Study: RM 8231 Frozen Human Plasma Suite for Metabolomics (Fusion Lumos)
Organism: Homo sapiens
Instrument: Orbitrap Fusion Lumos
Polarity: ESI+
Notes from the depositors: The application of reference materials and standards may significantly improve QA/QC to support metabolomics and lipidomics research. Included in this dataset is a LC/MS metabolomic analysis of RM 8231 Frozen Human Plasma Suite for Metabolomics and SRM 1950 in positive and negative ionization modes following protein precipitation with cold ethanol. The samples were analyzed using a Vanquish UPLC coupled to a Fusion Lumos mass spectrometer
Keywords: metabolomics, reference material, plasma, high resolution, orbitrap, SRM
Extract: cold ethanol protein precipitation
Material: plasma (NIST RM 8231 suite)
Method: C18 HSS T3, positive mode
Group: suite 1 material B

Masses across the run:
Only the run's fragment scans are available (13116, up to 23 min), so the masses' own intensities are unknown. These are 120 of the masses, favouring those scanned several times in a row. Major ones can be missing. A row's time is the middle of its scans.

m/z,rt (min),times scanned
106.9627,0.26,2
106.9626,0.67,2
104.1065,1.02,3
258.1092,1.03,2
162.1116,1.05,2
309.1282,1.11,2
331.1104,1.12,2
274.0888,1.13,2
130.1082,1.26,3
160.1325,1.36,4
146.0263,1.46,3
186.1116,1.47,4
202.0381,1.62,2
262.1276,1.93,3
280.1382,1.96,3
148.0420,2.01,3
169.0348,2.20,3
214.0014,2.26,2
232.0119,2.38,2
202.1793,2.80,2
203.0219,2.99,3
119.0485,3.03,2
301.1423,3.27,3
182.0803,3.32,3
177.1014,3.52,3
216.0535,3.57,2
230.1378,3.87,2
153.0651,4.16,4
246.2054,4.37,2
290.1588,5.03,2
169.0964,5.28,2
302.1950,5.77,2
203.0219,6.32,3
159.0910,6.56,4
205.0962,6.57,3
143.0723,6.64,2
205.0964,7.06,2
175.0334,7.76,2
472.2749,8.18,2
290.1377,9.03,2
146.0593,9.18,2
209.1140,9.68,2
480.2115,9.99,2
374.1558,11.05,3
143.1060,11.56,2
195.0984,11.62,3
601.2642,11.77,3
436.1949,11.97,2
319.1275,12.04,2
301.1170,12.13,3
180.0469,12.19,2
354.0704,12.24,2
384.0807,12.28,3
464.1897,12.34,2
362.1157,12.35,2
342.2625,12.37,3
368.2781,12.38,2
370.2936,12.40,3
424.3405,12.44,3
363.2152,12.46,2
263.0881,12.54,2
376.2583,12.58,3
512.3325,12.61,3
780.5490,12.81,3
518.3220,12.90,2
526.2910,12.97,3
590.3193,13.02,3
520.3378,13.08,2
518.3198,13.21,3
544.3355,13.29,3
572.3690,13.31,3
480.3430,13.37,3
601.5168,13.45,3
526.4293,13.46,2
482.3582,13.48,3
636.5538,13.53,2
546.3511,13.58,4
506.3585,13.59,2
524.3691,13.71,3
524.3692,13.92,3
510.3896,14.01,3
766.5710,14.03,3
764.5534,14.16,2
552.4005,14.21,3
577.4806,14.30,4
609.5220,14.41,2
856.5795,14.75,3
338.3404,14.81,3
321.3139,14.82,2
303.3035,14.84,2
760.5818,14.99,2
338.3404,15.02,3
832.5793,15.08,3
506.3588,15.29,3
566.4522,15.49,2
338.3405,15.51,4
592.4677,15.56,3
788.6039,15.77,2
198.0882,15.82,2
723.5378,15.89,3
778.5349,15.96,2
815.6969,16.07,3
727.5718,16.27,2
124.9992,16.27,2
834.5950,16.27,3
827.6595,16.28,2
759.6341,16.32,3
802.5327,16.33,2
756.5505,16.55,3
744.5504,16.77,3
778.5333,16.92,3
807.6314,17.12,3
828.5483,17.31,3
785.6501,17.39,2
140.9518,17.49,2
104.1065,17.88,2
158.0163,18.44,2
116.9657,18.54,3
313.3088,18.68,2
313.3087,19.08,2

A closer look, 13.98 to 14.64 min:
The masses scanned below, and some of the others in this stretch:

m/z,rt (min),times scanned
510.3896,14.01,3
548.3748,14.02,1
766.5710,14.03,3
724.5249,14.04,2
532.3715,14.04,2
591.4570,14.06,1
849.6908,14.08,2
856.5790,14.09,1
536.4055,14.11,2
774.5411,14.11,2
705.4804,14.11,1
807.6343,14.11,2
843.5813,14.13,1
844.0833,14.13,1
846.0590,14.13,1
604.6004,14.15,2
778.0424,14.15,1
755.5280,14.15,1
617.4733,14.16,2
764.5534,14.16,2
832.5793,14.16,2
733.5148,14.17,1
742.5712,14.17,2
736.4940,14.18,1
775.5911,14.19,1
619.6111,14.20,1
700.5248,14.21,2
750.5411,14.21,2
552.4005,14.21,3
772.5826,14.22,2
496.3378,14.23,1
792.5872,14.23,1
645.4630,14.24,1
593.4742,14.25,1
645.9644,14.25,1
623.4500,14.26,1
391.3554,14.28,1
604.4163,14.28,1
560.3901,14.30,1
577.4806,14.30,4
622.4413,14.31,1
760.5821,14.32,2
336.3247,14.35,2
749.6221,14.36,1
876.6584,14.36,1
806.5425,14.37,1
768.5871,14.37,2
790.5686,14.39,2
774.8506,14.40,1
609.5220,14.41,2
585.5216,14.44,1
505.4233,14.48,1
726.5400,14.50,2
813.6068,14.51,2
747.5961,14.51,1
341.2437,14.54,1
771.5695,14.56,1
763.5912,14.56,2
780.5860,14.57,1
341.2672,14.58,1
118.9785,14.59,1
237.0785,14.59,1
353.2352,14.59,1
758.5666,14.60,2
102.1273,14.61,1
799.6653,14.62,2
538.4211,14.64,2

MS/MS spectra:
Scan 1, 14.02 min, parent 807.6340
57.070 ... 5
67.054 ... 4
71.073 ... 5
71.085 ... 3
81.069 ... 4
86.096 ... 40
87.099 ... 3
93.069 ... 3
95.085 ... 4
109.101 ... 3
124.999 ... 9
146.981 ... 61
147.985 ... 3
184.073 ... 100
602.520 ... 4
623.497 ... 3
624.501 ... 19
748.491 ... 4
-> Tentatively the lipid SM 42:5;O2 (C47H87N2O6P, [M+H]+).
Annotated peaks:
  57.070 C4H9+
  81.069 C6H9+
  86.096 C5H12N+
  95.085 C7H11+
  124.999 C2H6O4P+
  184.073 C5H15NO4P+

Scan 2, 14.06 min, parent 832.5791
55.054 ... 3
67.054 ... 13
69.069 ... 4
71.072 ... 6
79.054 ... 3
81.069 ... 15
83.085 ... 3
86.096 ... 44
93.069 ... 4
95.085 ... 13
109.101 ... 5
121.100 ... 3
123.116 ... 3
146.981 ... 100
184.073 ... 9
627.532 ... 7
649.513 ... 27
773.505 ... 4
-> Ion C46H84NNaO8P+, likely [M+Na]+ of C46H84NO8P; structure open.
Annotated peaks:
  67.054 C5H7+
  81.069 C6H9+
  86.096 C5H12N+
  95.085 C7H11+
  109.101 C8H13+
  146.981 C2H5NaO4P+
  773.505 C43H75NaO8P+

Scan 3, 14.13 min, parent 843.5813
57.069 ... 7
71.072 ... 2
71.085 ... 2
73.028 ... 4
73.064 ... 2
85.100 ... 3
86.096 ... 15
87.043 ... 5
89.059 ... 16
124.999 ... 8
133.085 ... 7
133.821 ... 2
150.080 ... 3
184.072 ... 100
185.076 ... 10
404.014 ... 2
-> By mass alone: 133.085 C6H13O3+, 89.059 C4H9O2+, 86.096 C5H12N+, 57.069 C4H9+. Often a marker: 89.059 (polyethylene glycol unit); isomers are possible.

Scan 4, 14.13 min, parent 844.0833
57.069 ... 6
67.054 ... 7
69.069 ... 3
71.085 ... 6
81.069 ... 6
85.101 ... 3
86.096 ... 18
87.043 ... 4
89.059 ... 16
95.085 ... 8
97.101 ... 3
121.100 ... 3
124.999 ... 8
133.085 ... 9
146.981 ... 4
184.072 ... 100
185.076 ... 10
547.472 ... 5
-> By mass alone: 133.085 C6H13O3+, 95.085 C7H11+, 89.059 C4H9O2+, 86.096 C5H12N+, 81.069 C6H9+, 71.085 C5H11+, 67.054 C5H7+, 57.069 C4H9+. Often a marker: 89.059 (polyethylene glycol unit); isomers are possible.

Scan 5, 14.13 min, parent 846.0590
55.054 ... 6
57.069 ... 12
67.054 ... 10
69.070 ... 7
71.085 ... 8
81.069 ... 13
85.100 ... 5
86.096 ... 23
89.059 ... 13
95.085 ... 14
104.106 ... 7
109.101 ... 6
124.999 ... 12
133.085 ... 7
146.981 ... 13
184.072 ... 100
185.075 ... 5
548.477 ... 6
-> By mass alone: 133.085 C6H13O3+, 109.101 C8H13+, 104.106 C5H14NO+, 95.085 C7H11+, 89.059 C4H9O2+, 86.096 C5H12N+, 81.069 C6H9+, 71.085 C5H11+, 69.070 C5H9+, 67.054 C5H7+, 57.069 C4H9+, 55.054 C4H7+.

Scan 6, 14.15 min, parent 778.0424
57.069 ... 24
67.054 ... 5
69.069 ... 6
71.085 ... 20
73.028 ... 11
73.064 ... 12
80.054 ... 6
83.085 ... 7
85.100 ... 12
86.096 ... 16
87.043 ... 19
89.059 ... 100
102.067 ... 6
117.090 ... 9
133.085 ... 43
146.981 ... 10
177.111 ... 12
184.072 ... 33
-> By mass alone: 133.085 C6H13O3+, 117.090 C6H13O2+, 89.059 C4H9O2+, 87.043 C4H7O2+, 86.096 C5H12N+, 85.100 C6H13+, 83.085 C6H11+, 73.064 C4H9O+, 73.028 C3H5O2+, 71.085 C5H11+, 69.069 C5H9+, 67.054 C5H7+, 57.069 C4H9+. Often a marker: 133.085 (polyethylene glycol unit), 89.059 (polyethylene glycol unit); isomers are possible.

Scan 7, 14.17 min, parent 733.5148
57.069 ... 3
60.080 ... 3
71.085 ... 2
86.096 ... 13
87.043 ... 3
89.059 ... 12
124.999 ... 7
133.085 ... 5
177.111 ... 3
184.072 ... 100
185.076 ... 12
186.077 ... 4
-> By mass alone: 89.059 C4H9O2+, 86.096 C5H12N+.

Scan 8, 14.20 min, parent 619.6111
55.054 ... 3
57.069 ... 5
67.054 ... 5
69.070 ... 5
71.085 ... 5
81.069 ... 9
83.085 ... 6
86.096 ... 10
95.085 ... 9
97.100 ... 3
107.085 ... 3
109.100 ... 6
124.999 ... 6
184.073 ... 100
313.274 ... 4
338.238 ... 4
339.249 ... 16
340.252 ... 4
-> By mass alone: 109.100 C8H13+, 95.085 C7H11+, 86.096 C5H12N+, 83.085 C6H11+, 81.069 C6H9+, 71.085 C5H11+, 69.070 C5H9+, 67.054 C5H7+, 57.069 C4H9+.

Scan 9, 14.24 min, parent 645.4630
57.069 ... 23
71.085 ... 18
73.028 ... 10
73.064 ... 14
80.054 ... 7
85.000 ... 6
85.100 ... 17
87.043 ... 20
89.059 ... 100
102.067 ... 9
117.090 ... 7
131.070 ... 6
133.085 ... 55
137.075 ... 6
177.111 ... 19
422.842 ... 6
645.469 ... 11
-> By mass alone: 133.085 C6H13O3+, 131.070 C6H11O3+, 117.090 C6H13O2+, 89.059 C4H9O2+, 87.043 C4H7O2+, 85.100 C6H13+, 73.064 C4H9O+, 73.028 C3H5O2+, 71.085 C5H11+, 57.069 C4H9+. Often a marker: 133.085 (polyethylene glycol unit), 89.059 (polyethylene glycol unit); isomers are possible.

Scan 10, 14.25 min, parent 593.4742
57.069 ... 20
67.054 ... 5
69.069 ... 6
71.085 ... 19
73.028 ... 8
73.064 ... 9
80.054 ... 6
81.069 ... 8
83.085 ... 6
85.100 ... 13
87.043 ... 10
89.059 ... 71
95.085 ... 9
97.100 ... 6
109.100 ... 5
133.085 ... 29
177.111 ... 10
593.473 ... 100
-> Tentative composition C36H65O6+. This ion alone may not settle the call.
Annotated peaks:
  57.069 C4H9+
  67.054 C5H7+
  69.069 C5H9+
  71.085 C5H11+
  73.028 C3H5O2+
  73.064 C4H9O+
  81.069 C6H9+
  83.085 C6H11+
  85.100 C6H13+
  87.043 C4H7O2+
  95.085 C7H11+
  97.100 C7H13+
  109.100 C8H13+
  593.473 C36H65O6+ (precursor)

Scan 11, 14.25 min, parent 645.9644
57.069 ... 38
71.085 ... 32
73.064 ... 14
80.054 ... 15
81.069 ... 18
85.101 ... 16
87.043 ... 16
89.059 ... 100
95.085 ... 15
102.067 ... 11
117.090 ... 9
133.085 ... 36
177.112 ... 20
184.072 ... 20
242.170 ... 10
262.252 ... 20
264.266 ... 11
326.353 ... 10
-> By mass alone: 133.085 C6H13O3+, 117.090 C6H13O2+, 95.085 C7H11+, 89.059 C4H9O2+, 87.043 C4H7O2+, 85.101 C6H13+, 81.069 C6H9+, 73.064 C4H9O+, 71.085 C5H11+, 57.069 C4H9+. Often a marker: 133.085 (polyethylene glycol unit), 89.059 (polyethylene glycol unit); isomers are possible.

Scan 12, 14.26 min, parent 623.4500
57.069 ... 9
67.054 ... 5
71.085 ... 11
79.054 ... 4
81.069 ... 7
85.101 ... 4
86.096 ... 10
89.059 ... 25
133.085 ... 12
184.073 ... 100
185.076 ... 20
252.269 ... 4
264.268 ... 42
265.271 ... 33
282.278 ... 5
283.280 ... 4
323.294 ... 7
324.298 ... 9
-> By mass alone: 133.085 C6H13O3+, 89.059 C4H9O2+, 86.096 C5H12N+, 81.069 C6H9+, 71.085 C5H11+, 57.069 C4H9+. Often a marker: 89.059 (polyethylene glycol unit); isomers are possible.

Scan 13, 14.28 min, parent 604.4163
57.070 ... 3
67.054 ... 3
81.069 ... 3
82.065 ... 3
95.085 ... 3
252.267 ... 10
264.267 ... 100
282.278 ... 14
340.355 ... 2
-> Candidate ion formulas, none certain: C33H59NNaO7+ 0.20.

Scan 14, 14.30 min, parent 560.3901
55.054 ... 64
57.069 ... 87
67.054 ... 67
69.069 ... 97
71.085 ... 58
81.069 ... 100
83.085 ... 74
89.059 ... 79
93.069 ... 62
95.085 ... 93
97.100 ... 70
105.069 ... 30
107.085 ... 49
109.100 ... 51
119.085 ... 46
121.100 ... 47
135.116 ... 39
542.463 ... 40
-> By mass alone: 135.116 C10H15+, 121.100 C9H13+, 119.085 C9H11+, 109.100 C8H13+, 107.085 C8H11+, 105.069 C8H9+, 97.100 C7H13+, 95.085 C7H11+, 93.069 C7H9+, 89.059 C4H9O2+, 83.085 C6H11+, 81.069 C6H9+, 71.085 C5H11+, 69.069 C5H9+, 67.054 C5H7+, 57.069 C4H9+, 55.054 C4H7+. Often a marker: 89.059 (polyethylene glycol unit); isomers are possible.

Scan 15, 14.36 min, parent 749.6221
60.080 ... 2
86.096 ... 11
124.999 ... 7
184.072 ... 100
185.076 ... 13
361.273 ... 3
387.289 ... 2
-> Likely the lipid PC O-34:0 (C42H86NO7P, [M+H]+). What was isolated is the M+1 isotope of that ion.

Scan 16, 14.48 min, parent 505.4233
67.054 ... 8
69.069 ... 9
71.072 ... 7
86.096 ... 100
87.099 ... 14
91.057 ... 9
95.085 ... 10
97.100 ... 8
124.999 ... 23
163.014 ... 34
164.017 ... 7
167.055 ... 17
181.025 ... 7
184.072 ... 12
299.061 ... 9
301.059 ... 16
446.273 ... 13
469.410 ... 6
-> By mass alone: 167.055 C6H7N4O2+, 97.100 C7H13+, 95.085 C7H11+, 86.096 C5H12N+, 69.069 C5H9+, 67.054 C5H7+.

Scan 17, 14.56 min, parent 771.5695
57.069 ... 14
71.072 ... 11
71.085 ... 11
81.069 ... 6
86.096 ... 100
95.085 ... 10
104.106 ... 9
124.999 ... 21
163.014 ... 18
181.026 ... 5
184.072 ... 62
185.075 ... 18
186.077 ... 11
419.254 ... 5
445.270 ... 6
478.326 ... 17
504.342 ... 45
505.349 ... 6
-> By mass alone: 104.106 C5H14NO+, 95.085 C7H11+, 86.096 C5H12N+, 81.069 C6H9+, 71.085 C5H11+, 57.069 C4H9+.

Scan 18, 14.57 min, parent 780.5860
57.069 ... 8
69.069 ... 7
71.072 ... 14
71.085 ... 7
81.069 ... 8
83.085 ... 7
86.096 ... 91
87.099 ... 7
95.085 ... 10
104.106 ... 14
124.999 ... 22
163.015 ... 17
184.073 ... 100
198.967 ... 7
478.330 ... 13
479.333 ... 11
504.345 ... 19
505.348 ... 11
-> Composition C45H83NO7P+; not identified further. A better scan would help confirm this.
Annotated peaks:
  57.069 C4H9+
  69.069 C5H9+
  71.085 C5H11+
  81.069 C6H9+
  83.085 C6H11+
  86.096 C5H12N+
  95.085 C7H11+
  104.106 C5H14NO+
  124.999 C2H6O4P+
  163.015 C5H8O4P+
  184.073 C5H15NO4P+

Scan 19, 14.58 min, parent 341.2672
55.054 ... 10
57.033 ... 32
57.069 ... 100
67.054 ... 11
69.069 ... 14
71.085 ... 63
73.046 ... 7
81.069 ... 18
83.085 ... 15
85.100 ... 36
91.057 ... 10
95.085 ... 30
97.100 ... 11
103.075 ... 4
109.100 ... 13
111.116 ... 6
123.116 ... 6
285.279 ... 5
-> Tentative composition C20H37O4+. The call may need more than this one scan.
Annotated peaks:
  55.054 C4H7+
  57.033 C3H5O+
  57.069 C4H9+
  67.054 C5H7+
  69.069 C5H9+
  71.085 C5H11+
  81.069 C6H9+
  83.085 C6H11+
  85.100 C6H13+
  95.085 C7H11+
  97.100 C7H13+
  103.075 C5H11O2+
  109.100 C8H13+
  111.116 C8H15+
  123.116 C9H15+

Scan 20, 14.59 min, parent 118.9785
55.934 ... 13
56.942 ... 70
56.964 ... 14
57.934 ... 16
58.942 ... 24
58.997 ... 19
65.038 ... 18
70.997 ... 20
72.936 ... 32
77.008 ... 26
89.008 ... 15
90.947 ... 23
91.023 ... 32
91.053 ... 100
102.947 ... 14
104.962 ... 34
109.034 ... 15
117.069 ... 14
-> Reads as iron adduct ion (FeC2H7O2+).

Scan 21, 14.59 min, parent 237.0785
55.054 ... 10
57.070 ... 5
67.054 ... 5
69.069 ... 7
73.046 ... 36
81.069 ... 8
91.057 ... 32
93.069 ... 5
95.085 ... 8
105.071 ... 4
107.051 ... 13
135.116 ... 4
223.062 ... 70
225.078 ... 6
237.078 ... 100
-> Reads as siloxane background ion.

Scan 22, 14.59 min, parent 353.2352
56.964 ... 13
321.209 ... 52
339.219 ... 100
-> Precursor loses CH4O to 321.209. Candidate ion formulas, none certain: C18H33N4OS+ 0.46.

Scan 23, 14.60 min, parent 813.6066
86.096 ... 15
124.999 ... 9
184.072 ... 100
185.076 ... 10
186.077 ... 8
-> Tentative composition C45H86N2O8P+. This ion alone may not settle the call.
Annotated peaks:
  86.096 C5H12N+
  124.999 C2H6O4P+
  184.072 C5H15NO4P+

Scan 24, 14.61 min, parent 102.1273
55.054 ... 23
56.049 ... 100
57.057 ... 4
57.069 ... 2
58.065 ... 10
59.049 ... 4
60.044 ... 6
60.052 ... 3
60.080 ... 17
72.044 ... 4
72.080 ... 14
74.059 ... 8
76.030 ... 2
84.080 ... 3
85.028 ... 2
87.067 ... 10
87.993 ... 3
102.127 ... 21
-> Ion C6H16N+, likely [M+H]+ of C6H15N; structure open.

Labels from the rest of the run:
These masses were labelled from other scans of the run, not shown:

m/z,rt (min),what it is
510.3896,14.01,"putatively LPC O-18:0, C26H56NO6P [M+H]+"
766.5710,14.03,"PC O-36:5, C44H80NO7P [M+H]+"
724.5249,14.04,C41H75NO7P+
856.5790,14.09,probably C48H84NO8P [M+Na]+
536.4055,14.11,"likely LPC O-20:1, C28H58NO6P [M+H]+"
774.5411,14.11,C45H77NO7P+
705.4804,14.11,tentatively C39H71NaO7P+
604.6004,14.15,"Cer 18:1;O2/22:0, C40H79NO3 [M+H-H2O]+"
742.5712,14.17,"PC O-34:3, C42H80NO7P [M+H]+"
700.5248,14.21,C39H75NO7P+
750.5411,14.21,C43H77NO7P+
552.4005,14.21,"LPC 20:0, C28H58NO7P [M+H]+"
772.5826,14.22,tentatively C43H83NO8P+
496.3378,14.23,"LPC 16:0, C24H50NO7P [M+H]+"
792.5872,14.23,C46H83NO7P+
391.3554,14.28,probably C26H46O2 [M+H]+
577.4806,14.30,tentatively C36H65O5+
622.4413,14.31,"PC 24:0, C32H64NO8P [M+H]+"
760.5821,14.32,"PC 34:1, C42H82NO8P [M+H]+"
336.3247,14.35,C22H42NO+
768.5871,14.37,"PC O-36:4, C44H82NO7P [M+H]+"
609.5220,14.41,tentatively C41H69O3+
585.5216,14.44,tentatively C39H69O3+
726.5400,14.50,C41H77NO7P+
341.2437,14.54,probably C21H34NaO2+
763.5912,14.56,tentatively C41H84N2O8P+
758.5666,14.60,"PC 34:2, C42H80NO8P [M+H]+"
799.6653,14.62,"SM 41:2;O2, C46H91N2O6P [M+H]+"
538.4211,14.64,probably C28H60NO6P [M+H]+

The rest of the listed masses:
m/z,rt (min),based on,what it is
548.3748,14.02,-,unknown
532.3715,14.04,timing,probably [M+Na]+ of the molecule that gives 510.3896 (putatively LPC O-18:0)
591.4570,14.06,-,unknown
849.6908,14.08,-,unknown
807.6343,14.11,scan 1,"tentatively SM 42:5;O2, C47H87N2O6P [M+H]+"
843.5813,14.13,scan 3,unknown
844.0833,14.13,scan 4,unknown
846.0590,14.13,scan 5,unknown
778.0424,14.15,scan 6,unknown
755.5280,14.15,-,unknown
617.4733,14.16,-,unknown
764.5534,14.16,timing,probably [M+Na]+ of the molecule that gives 742.5712 (PC O-34:3)
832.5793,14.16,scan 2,probably C46H84NO8P [M+Na]+
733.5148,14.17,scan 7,unknown
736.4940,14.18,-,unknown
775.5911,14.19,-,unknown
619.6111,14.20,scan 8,unknown
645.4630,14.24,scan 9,unknown
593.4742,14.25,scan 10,tentatively C36H65O6+
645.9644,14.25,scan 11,unknown
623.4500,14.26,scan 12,unknown
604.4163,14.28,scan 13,unknown
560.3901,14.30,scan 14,unknown
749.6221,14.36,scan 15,perhaps an isotope peak of C42H87NO7P+
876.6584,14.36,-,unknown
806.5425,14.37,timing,probably [M+K]+ of the molecule that gives 768.5871 (PC O-36:4)
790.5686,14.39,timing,probably [M+Na]+ of the molecule that gives 768.5871 (PC O-36:4)
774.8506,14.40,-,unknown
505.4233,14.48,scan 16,unknown
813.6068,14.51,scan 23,tentatively C45H86N2O8P+
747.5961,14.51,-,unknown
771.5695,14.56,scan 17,unknown
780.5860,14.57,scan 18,probably C45H83NO7P+
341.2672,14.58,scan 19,tentatively C20H37O4+
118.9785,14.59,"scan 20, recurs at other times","probably an iron adduct ion (perhaps background, or a peak's tail)"
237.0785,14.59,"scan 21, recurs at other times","probably a siloxane background ion (perhaps background, or a peak's tail)"
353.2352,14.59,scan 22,unknown
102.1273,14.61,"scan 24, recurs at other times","probably C6H15N [M+H]+ (perhaps background, or a peak's tail)"

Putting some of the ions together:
- At 14.01 min, 2 masses probably come from one molecule, putatively LPC O-18:0 (C26H56NO6P): 510.3896 [M+H]+ and 532.3715 [M+Na]+.
- At 14.17 min, 2 masses probably come from one molecule, PC O-34:3 (C42H80NO7P): 742.5712 [M+H]+ and 764.5534 [M+Na]+.
- At 14.37 min, 3 masses probably come from one molecule, PC O-36:4 (C44H82NO7P): 768.5871 [M+H]+, 790.5686 [M+Na]+ and 806.5425 [M+K]+.